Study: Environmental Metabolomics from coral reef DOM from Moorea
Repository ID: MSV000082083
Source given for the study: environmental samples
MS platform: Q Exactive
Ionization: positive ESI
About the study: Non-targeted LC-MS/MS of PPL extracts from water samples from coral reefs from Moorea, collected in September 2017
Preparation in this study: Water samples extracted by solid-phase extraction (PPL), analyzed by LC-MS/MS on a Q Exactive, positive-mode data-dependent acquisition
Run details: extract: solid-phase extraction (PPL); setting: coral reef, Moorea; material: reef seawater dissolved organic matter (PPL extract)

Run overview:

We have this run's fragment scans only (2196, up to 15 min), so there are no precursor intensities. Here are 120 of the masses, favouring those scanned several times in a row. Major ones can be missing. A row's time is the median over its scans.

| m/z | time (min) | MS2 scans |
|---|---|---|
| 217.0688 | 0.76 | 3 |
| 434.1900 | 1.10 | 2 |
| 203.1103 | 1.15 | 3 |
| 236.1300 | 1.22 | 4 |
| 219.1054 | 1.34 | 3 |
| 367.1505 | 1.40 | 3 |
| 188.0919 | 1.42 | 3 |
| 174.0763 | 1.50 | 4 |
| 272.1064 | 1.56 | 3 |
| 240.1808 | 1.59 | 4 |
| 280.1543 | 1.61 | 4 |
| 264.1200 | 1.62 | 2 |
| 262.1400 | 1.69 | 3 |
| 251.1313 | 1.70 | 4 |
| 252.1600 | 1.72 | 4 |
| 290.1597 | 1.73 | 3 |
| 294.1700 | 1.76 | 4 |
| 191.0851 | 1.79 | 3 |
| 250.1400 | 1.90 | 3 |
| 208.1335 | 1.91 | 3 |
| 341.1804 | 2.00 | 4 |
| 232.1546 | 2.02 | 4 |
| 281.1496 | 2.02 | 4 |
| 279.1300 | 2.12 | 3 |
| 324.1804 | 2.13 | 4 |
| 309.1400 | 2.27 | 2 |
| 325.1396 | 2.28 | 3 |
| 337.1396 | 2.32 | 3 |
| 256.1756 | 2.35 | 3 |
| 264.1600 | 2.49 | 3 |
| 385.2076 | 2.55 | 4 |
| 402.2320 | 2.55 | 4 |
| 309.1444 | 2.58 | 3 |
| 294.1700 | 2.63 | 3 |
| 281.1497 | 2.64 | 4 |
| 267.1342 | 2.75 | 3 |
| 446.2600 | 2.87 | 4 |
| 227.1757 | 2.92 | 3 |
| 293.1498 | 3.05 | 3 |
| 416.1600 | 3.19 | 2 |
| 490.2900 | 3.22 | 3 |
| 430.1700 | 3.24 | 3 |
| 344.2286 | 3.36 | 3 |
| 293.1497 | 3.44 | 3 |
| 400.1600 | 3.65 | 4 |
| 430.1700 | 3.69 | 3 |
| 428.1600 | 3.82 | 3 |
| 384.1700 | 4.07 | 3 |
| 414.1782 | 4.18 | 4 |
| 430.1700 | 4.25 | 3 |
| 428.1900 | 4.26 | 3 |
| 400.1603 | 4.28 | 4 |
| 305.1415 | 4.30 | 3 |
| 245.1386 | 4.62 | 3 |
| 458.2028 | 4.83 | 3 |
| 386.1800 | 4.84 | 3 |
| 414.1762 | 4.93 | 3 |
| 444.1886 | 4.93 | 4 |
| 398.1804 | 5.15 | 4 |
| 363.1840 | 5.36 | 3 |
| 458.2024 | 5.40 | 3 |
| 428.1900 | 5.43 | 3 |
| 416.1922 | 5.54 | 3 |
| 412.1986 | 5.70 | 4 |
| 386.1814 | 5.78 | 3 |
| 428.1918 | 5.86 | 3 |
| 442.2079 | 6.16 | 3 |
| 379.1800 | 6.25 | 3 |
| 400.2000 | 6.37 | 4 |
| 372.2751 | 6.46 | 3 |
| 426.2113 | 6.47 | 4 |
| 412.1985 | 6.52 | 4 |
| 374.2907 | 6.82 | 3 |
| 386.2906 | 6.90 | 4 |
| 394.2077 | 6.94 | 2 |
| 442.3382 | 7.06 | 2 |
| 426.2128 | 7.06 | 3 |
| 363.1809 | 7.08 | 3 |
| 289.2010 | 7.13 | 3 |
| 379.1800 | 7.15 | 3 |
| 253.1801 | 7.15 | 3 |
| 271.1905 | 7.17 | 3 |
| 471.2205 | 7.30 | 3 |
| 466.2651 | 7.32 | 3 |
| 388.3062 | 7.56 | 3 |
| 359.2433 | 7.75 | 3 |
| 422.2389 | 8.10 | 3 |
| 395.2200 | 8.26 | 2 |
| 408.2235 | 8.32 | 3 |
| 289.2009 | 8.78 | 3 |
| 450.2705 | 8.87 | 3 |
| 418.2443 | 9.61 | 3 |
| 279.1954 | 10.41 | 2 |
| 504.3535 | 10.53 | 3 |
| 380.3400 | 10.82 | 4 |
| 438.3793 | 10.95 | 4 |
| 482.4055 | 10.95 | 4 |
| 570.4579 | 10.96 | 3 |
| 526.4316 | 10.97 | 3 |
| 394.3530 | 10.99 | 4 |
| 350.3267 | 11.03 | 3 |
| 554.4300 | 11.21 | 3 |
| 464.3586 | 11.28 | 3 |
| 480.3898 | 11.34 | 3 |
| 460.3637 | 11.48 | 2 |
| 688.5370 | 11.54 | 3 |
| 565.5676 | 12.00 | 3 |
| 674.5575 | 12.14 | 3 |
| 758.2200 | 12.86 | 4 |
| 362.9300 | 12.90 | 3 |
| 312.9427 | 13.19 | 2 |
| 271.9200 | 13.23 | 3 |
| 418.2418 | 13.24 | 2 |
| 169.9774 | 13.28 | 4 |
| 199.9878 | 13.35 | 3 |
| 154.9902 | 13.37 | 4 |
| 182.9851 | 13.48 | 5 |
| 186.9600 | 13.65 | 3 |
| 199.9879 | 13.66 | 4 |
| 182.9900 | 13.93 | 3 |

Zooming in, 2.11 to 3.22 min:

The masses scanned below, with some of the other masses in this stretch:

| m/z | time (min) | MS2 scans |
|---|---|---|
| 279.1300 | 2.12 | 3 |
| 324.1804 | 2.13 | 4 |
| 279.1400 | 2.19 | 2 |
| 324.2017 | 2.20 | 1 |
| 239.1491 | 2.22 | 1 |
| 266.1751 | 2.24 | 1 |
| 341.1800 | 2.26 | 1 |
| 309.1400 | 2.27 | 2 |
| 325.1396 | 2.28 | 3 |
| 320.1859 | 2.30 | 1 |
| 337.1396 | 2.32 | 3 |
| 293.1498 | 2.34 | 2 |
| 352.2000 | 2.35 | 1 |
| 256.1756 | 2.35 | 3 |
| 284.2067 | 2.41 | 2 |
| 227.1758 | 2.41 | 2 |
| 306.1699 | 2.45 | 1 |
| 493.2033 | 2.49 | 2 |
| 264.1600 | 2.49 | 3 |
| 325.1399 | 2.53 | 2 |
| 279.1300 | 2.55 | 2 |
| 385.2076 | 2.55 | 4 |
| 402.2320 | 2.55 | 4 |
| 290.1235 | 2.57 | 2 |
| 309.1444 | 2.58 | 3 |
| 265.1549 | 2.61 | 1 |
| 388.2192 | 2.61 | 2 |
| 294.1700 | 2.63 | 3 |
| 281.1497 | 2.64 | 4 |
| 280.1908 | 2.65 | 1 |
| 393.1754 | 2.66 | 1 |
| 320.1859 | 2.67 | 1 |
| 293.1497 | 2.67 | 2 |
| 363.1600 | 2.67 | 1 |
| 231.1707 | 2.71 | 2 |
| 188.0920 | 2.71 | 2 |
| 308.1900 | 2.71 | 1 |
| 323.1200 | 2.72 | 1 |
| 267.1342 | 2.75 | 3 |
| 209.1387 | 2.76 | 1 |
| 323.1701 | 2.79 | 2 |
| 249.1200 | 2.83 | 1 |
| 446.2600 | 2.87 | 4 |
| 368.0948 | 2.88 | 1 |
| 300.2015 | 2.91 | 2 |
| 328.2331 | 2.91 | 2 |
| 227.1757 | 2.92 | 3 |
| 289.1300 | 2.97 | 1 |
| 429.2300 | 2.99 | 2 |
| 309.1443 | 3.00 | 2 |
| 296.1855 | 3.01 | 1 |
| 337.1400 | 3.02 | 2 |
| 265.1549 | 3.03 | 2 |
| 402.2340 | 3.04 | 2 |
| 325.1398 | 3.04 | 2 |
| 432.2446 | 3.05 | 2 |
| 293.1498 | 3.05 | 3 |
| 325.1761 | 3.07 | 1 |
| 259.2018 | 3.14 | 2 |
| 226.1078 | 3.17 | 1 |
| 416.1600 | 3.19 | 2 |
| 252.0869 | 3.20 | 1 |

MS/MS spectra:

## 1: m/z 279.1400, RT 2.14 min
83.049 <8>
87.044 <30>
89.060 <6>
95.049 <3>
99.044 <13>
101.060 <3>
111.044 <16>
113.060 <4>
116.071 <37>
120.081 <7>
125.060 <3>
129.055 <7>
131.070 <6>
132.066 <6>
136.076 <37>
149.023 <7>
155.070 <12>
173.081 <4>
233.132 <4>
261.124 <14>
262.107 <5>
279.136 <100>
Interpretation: By mass alone: 125.060 C7H9O2+, 113.060 C6H9O2+, 111.044 C6H7O2+, 101.060 C5H9O2+, 99.044 C5H7O2+, 95.049 C6H7O+, 89.060 C4H9O2+, 87.044 C4H7O2+, 83.049 C5H7O+. Possible markers: 89.060 (polyethylene glycol unit). Formula: undetermined. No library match.

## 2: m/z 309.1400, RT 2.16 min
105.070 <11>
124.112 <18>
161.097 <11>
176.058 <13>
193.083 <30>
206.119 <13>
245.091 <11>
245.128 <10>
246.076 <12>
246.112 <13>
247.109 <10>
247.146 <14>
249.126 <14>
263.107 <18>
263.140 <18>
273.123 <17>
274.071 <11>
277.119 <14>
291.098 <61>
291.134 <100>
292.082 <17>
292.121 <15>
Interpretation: By mass alone: 124.112 C8H14N+, 105.070 C8H9+. Formula: undetermined. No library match.

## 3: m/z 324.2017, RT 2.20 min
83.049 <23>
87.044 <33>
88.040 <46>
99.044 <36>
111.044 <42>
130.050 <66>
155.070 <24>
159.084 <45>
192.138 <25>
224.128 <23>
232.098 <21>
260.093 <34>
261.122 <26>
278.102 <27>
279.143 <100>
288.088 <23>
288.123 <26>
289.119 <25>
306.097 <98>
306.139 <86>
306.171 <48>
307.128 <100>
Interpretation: Losses from the precursor: C2H7N to 279.143. By mass alone: 111.044 C6H7O2+, 99.044 C5H7O2+, 88.040 C3H6NO2+, 87.044 C4H7O2+, 83.049 C5H7O+. Formula: undetermined. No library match.

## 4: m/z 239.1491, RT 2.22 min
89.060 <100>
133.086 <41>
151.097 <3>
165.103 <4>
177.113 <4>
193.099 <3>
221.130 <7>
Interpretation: Likely pentaethylene glycol, OCCOCCOCCOCCOCCO (C10H22O6, [M+H]+). Likely class: Organooxygen compounds.
Possible structures for C10H22O6 [M+H]+ (probability): pentaethylene glycol, OCCOCCOCCOCCOCCO: 83%; not listed: 17%
Annotated peaks: m/z 89.060 C4H9O2+ (piece *CCOCCO); m/z 133.086 C6H13O3+ (piece *CCOCCOCCO)

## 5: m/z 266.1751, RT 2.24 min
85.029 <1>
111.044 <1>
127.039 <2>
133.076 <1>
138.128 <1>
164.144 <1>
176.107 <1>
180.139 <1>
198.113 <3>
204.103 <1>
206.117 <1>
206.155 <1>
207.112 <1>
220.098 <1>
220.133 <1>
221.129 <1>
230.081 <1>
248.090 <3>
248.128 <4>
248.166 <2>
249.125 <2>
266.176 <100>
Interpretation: Ion formula probably C15H24NO3+.
Annotated peaks: m/z 85.029 C4H5O2+; m/z 111.044 C6H7O2+; m/z 127.039 C6H7O3+; m/z 138.128 C9H16N+; m/z 164.144 C11H18N+; m/z 176.107 C11H14NO+; m/z 180.139 C11H18NO+; m/z 198.113 C10H16NO3+; m/z 204.103 C12H14NO2+; m/z 206.117 C12H16NO2+; m/z 206.155 C13H20NO+; m/z 220.133 C13H18NO2+; m/z 248.166 C15H22NO2+; m/z 266.176 C15H24NO3+ precursor

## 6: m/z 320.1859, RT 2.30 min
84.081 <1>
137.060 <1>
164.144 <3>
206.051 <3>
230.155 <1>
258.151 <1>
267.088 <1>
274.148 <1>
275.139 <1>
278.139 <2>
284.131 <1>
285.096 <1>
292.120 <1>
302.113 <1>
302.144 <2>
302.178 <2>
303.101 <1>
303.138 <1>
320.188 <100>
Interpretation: Losses from the precursor: C3H6 to 278.139. By mass alone: 164.144 C11H18N+, 137.060 C8H9O2+, 84.081 C5H10N+. Possible markers: 84.081 (lysine or pipecolate immonium). Formula: undetermined. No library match.

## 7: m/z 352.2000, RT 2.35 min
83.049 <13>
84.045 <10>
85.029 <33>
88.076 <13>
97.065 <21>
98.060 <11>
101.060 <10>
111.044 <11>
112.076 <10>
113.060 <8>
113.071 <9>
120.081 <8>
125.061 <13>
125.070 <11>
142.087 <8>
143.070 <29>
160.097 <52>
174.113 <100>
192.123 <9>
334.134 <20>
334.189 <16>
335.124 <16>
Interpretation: Losses from the precursor: H2O to 334.189. By mass alone: 174.113 C8H16NO3+, 160.097 C7H14NO3+, 143.070 C7H11O3+, 142.087 C7H12NO2+, 120.081 C8H10N+, 113.071 C5H9N2O+, 113.060 C6H9O2+, 112.076 C6H10NO+, 111.044 C6H7O2+, 101.060 C5H9O2+, 98.060 C5H8NO+, 97.065 C6H9O+, 88.076 C4H10NO+, 85.029 C4H5O2+, 84.045 C4H6NO+, 83.049 C5H7O+. Formula: undetermined. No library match.

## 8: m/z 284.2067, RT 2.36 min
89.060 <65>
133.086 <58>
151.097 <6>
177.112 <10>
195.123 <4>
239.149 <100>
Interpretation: Tentatively 3,6,9,12,15-Pentaoxaheptadecan-1-ol, CCOCCOCCOCCOCCOCCO (C12H26O6, [M+NH4]+). Likely class: Organooxygen compounds.
Possible structures for C12H26O6 [M+NH4]+ (probability): 3,6,9,12,15-Pentaoxaheptadecan-1-ol, CCOCCOCCOCCOCCOCCO: 55%; not listed: 45%
Annotated peaks: m/z 89.060 C4H9O2+; m/z 133.086 C6H13O3+; m/z 151.097 C6H15O4+; m/z 195.123 C8H19O5+; m/z 239.149 C10H23O6+

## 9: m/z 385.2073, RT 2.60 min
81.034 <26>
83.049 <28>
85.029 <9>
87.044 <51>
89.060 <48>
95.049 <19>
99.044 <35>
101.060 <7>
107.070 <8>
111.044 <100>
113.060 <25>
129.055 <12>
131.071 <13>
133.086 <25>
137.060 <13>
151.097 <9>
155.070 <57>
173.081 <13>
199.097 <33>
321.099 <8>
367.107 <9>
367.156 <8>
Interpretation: Ion C16H33O10+, likely [M+H]+ of C16H32O10; structure open.
Annotated peaks: m/z 81.034 C5H5O+; m/z 83.049 C5H7O+; m/z 85.029 C4H5O2+; m/z 87.044 C4H7O2+; m/z 89.060 C4H9O2+; m/z 95.049 C6H7O+; m/z 99.044 C5H7O2+; m/z 101.060 C5H9O2+; m/z 107.070 C4H11O3+; m/z 111.044 C6H7O2+; m/z 113.060 C6H9O2+; m/z 129.055 C6H9O3+; m/z 131.071 C6H11O3+; m/z 133.086 C6H13O3+; m/z 137.060 C8H9O2+; m/z 151.097 C6H15O4+; m/z 155.070 C8H11O3+; m/z 173.081 C8H13O4+; m/z 199.097 C10H15O4+

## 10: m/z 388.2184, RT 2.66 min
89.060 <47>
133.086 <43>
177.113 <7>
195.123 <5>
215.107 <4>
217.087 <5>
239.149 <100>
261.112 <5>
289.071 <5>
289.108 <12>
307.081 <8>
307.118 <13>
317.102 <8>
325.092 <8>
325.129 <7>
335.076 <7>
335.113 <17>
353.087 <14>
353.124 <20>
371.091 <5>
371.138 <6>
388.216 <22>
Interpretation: Ion C15H34NO10+, likely [M+NH4]+ of C15H30O10; structure open.
Annotated peaks: m/z 89.060 C4H9O2+; m/z 133.086 C6H13O3+; m/z 177.113 C8H17O4+; m/z 195.123 C8H19O5+; m/z 239.149 C10H23O6+; m/z 388.216 C15H34NO10+ precursor

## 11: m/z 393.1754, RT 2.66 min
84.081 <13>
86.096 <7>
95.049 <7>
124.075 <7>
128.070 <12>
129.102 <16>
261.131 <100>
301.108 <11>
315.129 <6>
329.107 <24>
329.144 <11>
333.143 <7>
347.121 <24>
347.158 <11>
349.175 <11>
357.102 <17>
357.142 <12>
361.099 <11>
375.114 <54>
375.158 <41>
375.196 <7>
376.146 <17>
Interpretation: Comes out with scan 10, and the two masses fit one molecule, C15H30O10, as [M+NH4]+ there and [M+Na]+ here. From this scan alone: By mass alone: 128.070 C6H10NO2+, 95.049 C6H7O+, 86.096 C5H12N+, 84.081 C5H10N+. Formula: undetermined. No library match.

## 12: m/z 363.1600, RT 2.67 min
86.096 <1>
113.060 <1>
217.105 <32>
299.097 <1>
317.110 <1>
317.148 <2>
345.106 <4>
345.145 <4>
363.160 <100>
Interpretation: Formula: undetermined. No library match.

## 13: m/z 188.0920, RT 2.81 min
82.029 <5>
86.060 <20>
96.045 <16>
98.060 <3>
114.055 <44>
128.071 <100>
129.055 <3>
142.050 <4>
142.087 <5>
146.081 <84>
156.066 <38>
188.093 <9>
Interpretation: Composition C8H14NO4+; not identified further.
Annotated peaks: m/z 82.029 C4H4NO+; m/z 86.060 C4H8NO+; m/z 96.045 C5H6NO+; m/z 114.055 C5H8NO2+; m/z 128.071 C6H10NO2+; m/z 142.087 C7H12NO2+; m/z 146.081 C6H12NO3+; m/z 156.066 C7H10NO3+; m/z 188.093 C8H14NO4+ precursor

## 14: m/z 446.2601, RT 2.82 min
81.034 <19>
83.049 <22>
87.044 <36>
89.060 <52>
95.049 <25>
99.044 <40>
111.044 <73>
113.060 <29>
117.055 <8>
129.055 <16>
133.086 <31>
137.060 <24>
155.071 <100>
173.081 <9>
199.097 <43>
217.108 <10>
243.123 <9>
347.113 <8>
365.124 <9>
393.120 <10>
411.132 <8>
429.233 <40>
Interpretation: Ion C18H40NO11+, likely [M+NH4]+ of C18H36O11; structure open. Likely class: Organooxygen compounds.
Annotated peaks: m/z 81.034 C5H5O+; m/z 83.049 C5H7O+; m/z 87.044 C4H7O2+; m/z 89.060 C4H9O2+; m/z 95.049 C6H7O+; m/z 99.044 C5H7O2+; m/z 111.044 C6H7O2+; m/z 113.060 C6H9O2+; m/z 117.055 C5H9O3+; m/z 129.055 C6H9O3+; m/z 133.086 C6H13O3+; m/z 137.060 C8H9O2+; m/z 155.071 C8H11O3+; m/z 173.081 C8H13O4+; m/z 199.097 C10H15O4+; m/z 217.108 C10H17O5+; m/z 243.123 C12H19O5+; m/z 429.233 C18H37O11+

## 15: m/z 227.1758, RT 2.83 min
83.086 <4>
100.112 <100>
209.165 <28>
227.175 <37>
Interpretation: Composition C12H23N2O2+; not identified further.
Annotated peaks: m/z 100.112 C6H14N+; m/z 209.165 C12H21N2O+; m/z 227.175 C12H23N2O2+ precursor

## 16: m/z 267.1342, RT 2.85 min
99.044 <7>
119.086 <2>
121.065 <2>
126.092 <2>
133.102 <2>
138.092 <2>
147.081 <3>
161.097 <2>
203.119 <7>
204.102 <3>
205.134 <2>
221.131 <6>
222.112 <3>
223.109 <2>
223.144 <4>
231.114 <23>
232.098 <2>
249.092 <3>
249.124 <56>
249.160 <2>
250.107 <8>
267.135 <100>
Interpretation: Ion C13H19N2O4+, likely [M+H]+ of C13H18N2O4; structure open.
Annotated peaks: m/z 99.044 C5H7O2+; m/z 119.086 C9H11+; m/z 147.081 C10H11O+; m/z 161.097 C11H13O+; m/z 204.102 C12H14NO2+; m/z 223.144 C12H19N2O2+; m/z 231.114 C13H15N2O2+; m/z 249.124 C13H17N2O3+; m/z 250.107 C13H16NO4+; m/z 267.135 C13H19N2O4+ precursor

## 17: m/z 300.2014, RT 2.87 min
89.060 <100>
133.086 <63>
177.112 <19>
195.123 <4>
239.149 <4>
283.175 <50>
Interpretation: Hexaethylene glycol, OCCOCCOCCOCCOCCOCCO; C12H26O7, [M+NH4]+. No standard was run. Likely class: Organooxygen compounds.
Possible structures for C12H26O7 [M+NH4]+ (probability): Hexaethylene glycol, OCCOCCOCCOCCOCCOCCO: 95%; not listed: 5%
Annotated peaks: m/z 89.060 C4H9O2+ (piece *CCOCCO); m/z 133.086 C6H13O3+ (piece *CCOCCOCCO); m/z 195.123 C8H19O5+ (piece *OCCOCCOCCOCCO); m/z 283.175 C12H27O7+

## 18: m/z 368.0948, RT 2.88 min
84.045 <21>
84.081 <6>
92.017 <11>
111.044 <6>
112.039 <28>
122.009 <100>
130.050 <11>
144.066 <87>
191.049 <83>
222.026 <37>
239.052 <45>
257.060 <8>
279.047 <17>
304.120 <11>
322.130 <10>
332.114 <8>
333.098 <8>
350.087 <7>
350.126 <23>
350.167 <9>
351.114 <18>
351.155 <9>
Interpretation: Ion C12H22N3O6S2+, likely [M+H]+ of C12H21N3O6S2; structure open.
Annotated peaks: m/z 84.045 C4H6NO+; m/z 84.081 C5H10N+; m/z 92.017 C2H6NOS+; m/z 111.044 C6H7O2+; m/z 112.039 C5H6NO2+; m/z 130.050 C5H8NO3+; m/z 144.066 C6H10NO3+; m/z 191.049 C6H11N2O3S+; m/z 222.026 C7H12NO3S2+; m/z 239.052 C7H15N2O3S2+; m/z 257.060 C10H13N2O4S+; m/z 279.047 C9H15N2O4S2+

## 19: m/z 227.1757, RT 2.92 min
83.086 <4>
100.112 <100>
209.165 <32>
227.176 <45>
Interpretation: Composition C12H23N2O2+; not identified further.
Annotated peaks: m/z 100.112 C6H14N+; m/z 209.165 C12H21N2O+; m/z 227.176 C12H23N2O2+ precursor

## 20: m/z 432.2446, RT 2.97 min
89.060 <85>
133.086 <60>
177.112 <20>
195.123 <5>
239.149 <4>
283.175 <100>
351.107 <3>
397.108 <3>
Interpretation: Ion C17H38NO11+, likely [M+NH4]+ of C17H34O11; structure open.
Annotated peaks: m/z 89.060 C4H9O2+; m/z 133.086 C6H13O3+; m/z 177.112 C8H17O4+; m/z 195.123 C8H19O5+; m/z 239.149 C10H23O6+; m/z 283.175 C12H27O7+

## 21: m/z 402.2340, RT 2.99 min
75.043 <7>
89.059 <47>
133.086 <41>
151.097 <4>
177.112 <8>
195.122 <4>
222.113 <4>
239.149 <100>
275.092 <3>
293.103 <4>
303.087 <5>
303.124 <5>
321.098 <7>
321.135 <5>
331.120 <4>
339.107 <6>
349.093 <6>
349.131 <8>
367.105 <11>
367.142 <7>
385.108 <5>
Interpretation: Ion C16H36NO10+, likely [M+NH4]+ of C16H32O10; structure open. Likely class: Organooxygen compounds.
Annotated peaks: m/z 75.043 C3H7O2+; m/z 89.059 C4H9O2+; m/z 133.086 C6H13O3+; m/z 151.097 C6H15O4+; m/z 177.112 C8H17O4+; m/z 239.149 C10H23O6+

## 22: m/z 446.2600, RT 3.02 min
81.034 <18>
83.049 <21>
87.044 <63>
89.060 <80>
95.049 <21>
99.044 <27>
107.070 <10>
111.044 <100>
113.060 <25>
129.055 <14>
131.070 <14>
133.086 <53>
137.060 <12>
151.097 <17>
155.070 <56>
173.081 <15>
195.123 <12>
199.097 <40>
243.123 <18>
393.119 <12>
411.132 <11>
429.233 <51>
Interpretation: Ion C18H40NO11+, likely [M+NH4]+ of C18H36O11; structure open.
Annotated peaks: m/z 81.034 C5H5O+; m/z 83.049 C5H7O+; m/z 87.044 C4H7O2+; m/z 89.060 C4H9O2+; m/z 95.049 C6H7O+; m/z 99.044 C5H7O2+; m/z 107.070 C4H11O3+; m/z 111.044 C6H7O2+; m/z 113.060 C6H9O2+; m/z 129.055 C6H9O3+; m/z 131.070 C6H11O3+; m/z 133.086 C6H13O3+; m/z 137.060 C8H9O2+; m/z 151.097 C6H15O4+; m/z 155.070 C8H11O3+; m/z 173.081 C8H13O4+; m/z 195.123 C8H19O5+; m/z 199.097 C10H15O4+; m/z 243.123 C12H19O5+; m/z 429.233 C18H37O11+

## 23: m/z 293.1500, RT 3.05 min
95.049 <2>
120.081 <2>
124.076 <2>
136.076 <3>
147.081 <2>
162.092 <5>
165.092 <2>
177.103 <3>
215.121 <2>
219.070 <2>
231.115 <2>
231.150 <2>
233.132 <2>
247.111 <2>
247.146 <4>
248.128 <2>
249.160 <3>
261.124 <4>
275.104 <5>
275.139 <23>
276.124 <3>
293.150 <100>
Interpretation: Composition C15H21N2O4+; not identified further.
Annotated peaks: m/z 95.049 C6H7O+; m/z 120.081 C8H10N+; m/z 124.076 C7H10NO+; m/z 136.076 C8H10NO+; m/z 147.081 C10H11O+; m/z 162.092 C10H12NO+; m/z 165.092 C10H13O2+; m/z 177.103 C10H13N2O+; m/z 231.150 C14H19N2O+; m/z 248.128 C14H18NO3+; m/z 249.160 C14H21N2O2+; m/z 261.124 C14H17N2O3+; m/z 275.139 C15H19N2O3+; m/z 276.124 C15H18NO4+; m/z 293.150 C15H21N2O4+ precursor

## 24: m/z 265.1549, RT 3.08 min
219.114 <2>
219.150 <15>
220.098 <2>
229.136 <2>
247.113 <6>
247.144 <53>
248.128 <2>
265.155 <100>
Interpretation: Composition C14H21N2O3+; not identified further.
Annotated peaks: m/z 219.150 C13H19N2O+; m/z 247.144 C14H19N2O2+; m/z 248.128 C14H18NO3+; m/z 265.155 C14H21N2O3+ precursor

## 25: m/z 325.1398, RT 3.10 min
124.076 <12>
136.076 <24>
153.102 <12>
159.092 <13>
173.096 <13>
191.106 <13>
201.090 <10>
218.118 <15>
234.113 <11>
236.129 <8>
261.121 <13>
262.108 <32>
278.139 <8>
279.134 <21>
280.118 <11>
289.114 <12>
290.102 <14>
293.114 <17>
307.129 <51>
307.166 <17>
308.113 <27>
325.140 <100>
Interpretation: Composition C15H21N2O6+; not identified further.
Annotated peaks: m/z 124.076 C7H10NO+; m/z 136.076 C8H10NO+; m/z 153.102 C8H13N2O+; m/z 159.092 C10H11N2+; m/z 173.096 C12H13O+; m/z 191.106 C12H15O2+; m/z 218.118 C13H16NO2+; m/z 234.113 C13H16NO3+; m/z 236.129 C13H18NO3+; m/z 262.108 C14H16NO4+; m/z 279.134 C14H19N2O4+; m/z 280.118 C14H18NO5+; m/z 290.102 C15H16NO5+; m/z 293.114 C14H17N2O5+; m/z 307.129 C15H19N2O5+; m/z 308.113 C15H18NO6+; m/z 325.140 C15H21N2O6+ precursor

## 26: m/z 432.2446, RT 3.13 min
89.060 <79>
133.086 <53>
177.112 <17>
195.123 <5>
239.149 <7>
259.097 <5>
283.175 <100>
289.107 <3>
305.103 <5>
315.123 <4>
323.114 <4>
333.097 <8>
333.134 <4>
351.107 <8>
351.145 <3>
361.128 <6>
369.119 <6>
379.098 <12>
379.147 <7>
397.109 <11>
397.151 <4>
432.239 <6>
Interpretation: Ion C17H38NO11+, likely [M+NH4]+ of C17H34O11; structure open.
Annotated peaks: m/z 89.060 C4H9O2+; m/z 133.086 C6H13O3+; m/z 177.112 C8H17O4+; m/z 195.123 C8H19O5+; m/z 239.149 C10H23O6+; m/z 283.175 C12H27O7+; m/z 432.239 C17H38NO11+ precursor

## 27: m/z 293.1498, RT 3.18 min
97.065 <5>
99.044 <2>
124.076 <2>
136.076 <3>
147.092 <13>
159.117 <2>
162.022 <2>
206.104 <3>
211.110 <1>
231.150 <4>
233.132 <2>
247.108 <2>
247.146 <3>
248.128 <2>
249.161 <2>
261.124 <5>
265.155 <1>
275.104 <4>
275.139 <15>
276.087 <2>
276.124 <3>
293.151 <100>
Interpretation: Composition C15H21N2O4+; not identified further.
Annotated peaks: m/z 97.065 C6H9O+; m/z 99.044 C5H7O2+; m/z 124.076 C7H10NO+; m/z 136.076 C8H10NO+; m/z 147.092 C9H11N2+; m/z 159.117 C12H15+; m/z 231.150 C14H19N2O+; m/z 247.108 C13H15N2O3+; m/z 248.128 C14H18NO3+; m/z 249.161 C14H21N2O2+; m/z 261.124 C14H17N2O3+; m/z 265.155 C14H21N2O3+; m/z 275.139 C15H19N2O3+; m/z 276.124 C15H18NO4+; m/z 293.151 C15H21N2O4+ precursor

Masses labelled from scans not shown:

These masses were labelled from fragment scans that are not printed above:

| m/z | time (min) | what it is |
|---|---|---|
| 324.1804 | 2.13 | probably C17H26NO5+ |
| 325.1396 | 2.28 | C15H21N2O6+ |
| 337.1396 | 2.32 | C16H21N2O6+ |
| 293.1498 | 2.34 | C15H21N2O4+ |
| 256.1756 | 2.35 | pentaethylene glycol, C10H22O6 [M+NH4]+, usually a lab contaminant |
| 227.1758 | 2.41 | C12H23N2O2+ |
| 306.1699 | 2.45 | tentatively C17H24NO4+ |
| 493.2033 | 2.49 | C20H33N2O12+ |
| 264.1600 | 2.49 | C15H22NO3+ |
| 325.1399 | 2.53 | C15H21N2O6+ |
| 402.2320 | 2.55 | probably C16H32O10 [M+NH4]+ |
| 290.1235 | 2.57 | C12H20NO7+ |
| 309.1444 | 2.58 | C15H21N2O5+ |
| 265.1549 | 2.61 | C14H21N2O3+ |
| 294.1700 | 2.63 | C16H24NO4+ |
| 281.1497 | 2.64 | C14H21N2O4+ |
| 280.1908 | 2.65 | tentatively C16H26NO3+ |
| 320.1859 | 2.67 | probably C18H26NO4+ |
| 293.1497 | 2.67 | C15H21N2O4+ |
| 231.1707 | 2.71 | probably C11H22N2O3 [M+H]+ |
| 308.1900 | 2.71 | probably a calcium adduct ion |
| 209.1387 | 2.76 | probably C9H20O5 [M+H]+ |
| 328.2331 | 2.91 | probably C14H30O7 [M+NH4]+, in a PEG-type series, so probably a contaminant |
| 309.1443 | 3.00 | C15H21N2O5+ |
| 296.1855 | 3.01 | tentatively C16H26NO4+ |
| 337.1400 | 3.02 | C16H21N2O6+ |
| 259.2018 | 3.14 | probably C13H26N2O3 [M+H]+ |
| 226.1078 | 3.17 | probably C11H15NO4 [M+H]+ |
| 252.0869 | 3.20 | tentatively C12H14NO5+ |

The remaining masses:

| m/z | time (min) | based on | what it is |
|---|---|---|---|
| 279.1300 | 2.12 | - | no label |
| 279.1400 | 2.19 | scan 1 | no label |
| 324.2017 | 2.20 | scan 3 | no label |
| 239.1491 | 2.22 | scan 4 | likely pentaethylene glycol, C10H22O6 [M+H]+, usually a lab contaminant |
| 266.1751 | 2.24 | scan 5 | tentatively C15H24NO3+ |
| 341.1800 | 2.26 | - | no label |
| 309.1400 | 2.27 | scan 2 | no label |
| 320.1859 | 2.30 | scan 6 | no label |
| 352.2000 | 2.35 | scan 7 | no label |
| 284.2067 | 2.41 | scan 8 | tentatively 3,6,9,12,15-Pentaoxaheptadecan-1-ol, C12H26O6 [M+NH4]+, usually a lab contaminant |
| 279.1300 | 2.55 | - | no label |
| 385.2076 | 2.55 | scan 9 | probably C16H32O10 [M+H]+ |
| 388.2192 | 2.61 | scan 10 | probably C15H30O10 [M+NH4]+ |
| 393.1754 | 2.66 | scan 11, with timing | probably [M+Na]+ of the molecule that gives 388.2192 (C15H30O10) |
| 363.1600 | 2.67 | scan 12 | no label |
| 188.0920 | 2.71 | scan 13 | C8H14NO4+ |
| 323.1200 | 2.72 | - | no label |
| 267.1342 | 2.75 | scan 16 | probably C13H18N2O4 [M+H]+ |
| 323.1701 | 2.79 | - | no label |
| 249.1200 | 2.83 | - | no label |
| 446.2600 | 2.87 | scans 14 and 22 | probably C18H36O11 [M+NH4]+ |
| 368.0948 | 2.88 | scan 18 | probably C12H21N3O6S2 [M+H]+ |
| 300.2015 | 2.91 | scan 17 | Hexaethylene glycol, C12H26O7 [M+NH4]+, usually a lab contaminant |
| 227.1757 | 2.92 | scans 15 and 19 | C12H23N2O2+ |
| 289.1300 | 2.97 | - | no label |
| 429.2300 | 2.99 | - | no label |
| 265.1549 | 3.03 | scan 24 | C14H21N2O3+ |
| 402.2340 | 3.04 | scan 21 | probably C16H32O10 [M+NH4]+ |
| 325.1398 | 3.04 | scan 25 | C15H21N2O6+ |
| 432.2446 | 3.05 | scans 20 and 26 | probably C17H34O11 [M+NH4]+ |
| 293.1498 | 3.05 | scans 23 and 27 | C15H21N2O4+ |
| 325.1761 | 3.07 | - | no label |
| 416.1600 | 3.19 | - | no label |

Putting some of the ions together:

- At 2.61 min, 2 masses probably come from one molecule, C15H30O10: 388.2192 [M+NH4]+ and 393.1754 [M+Na]+.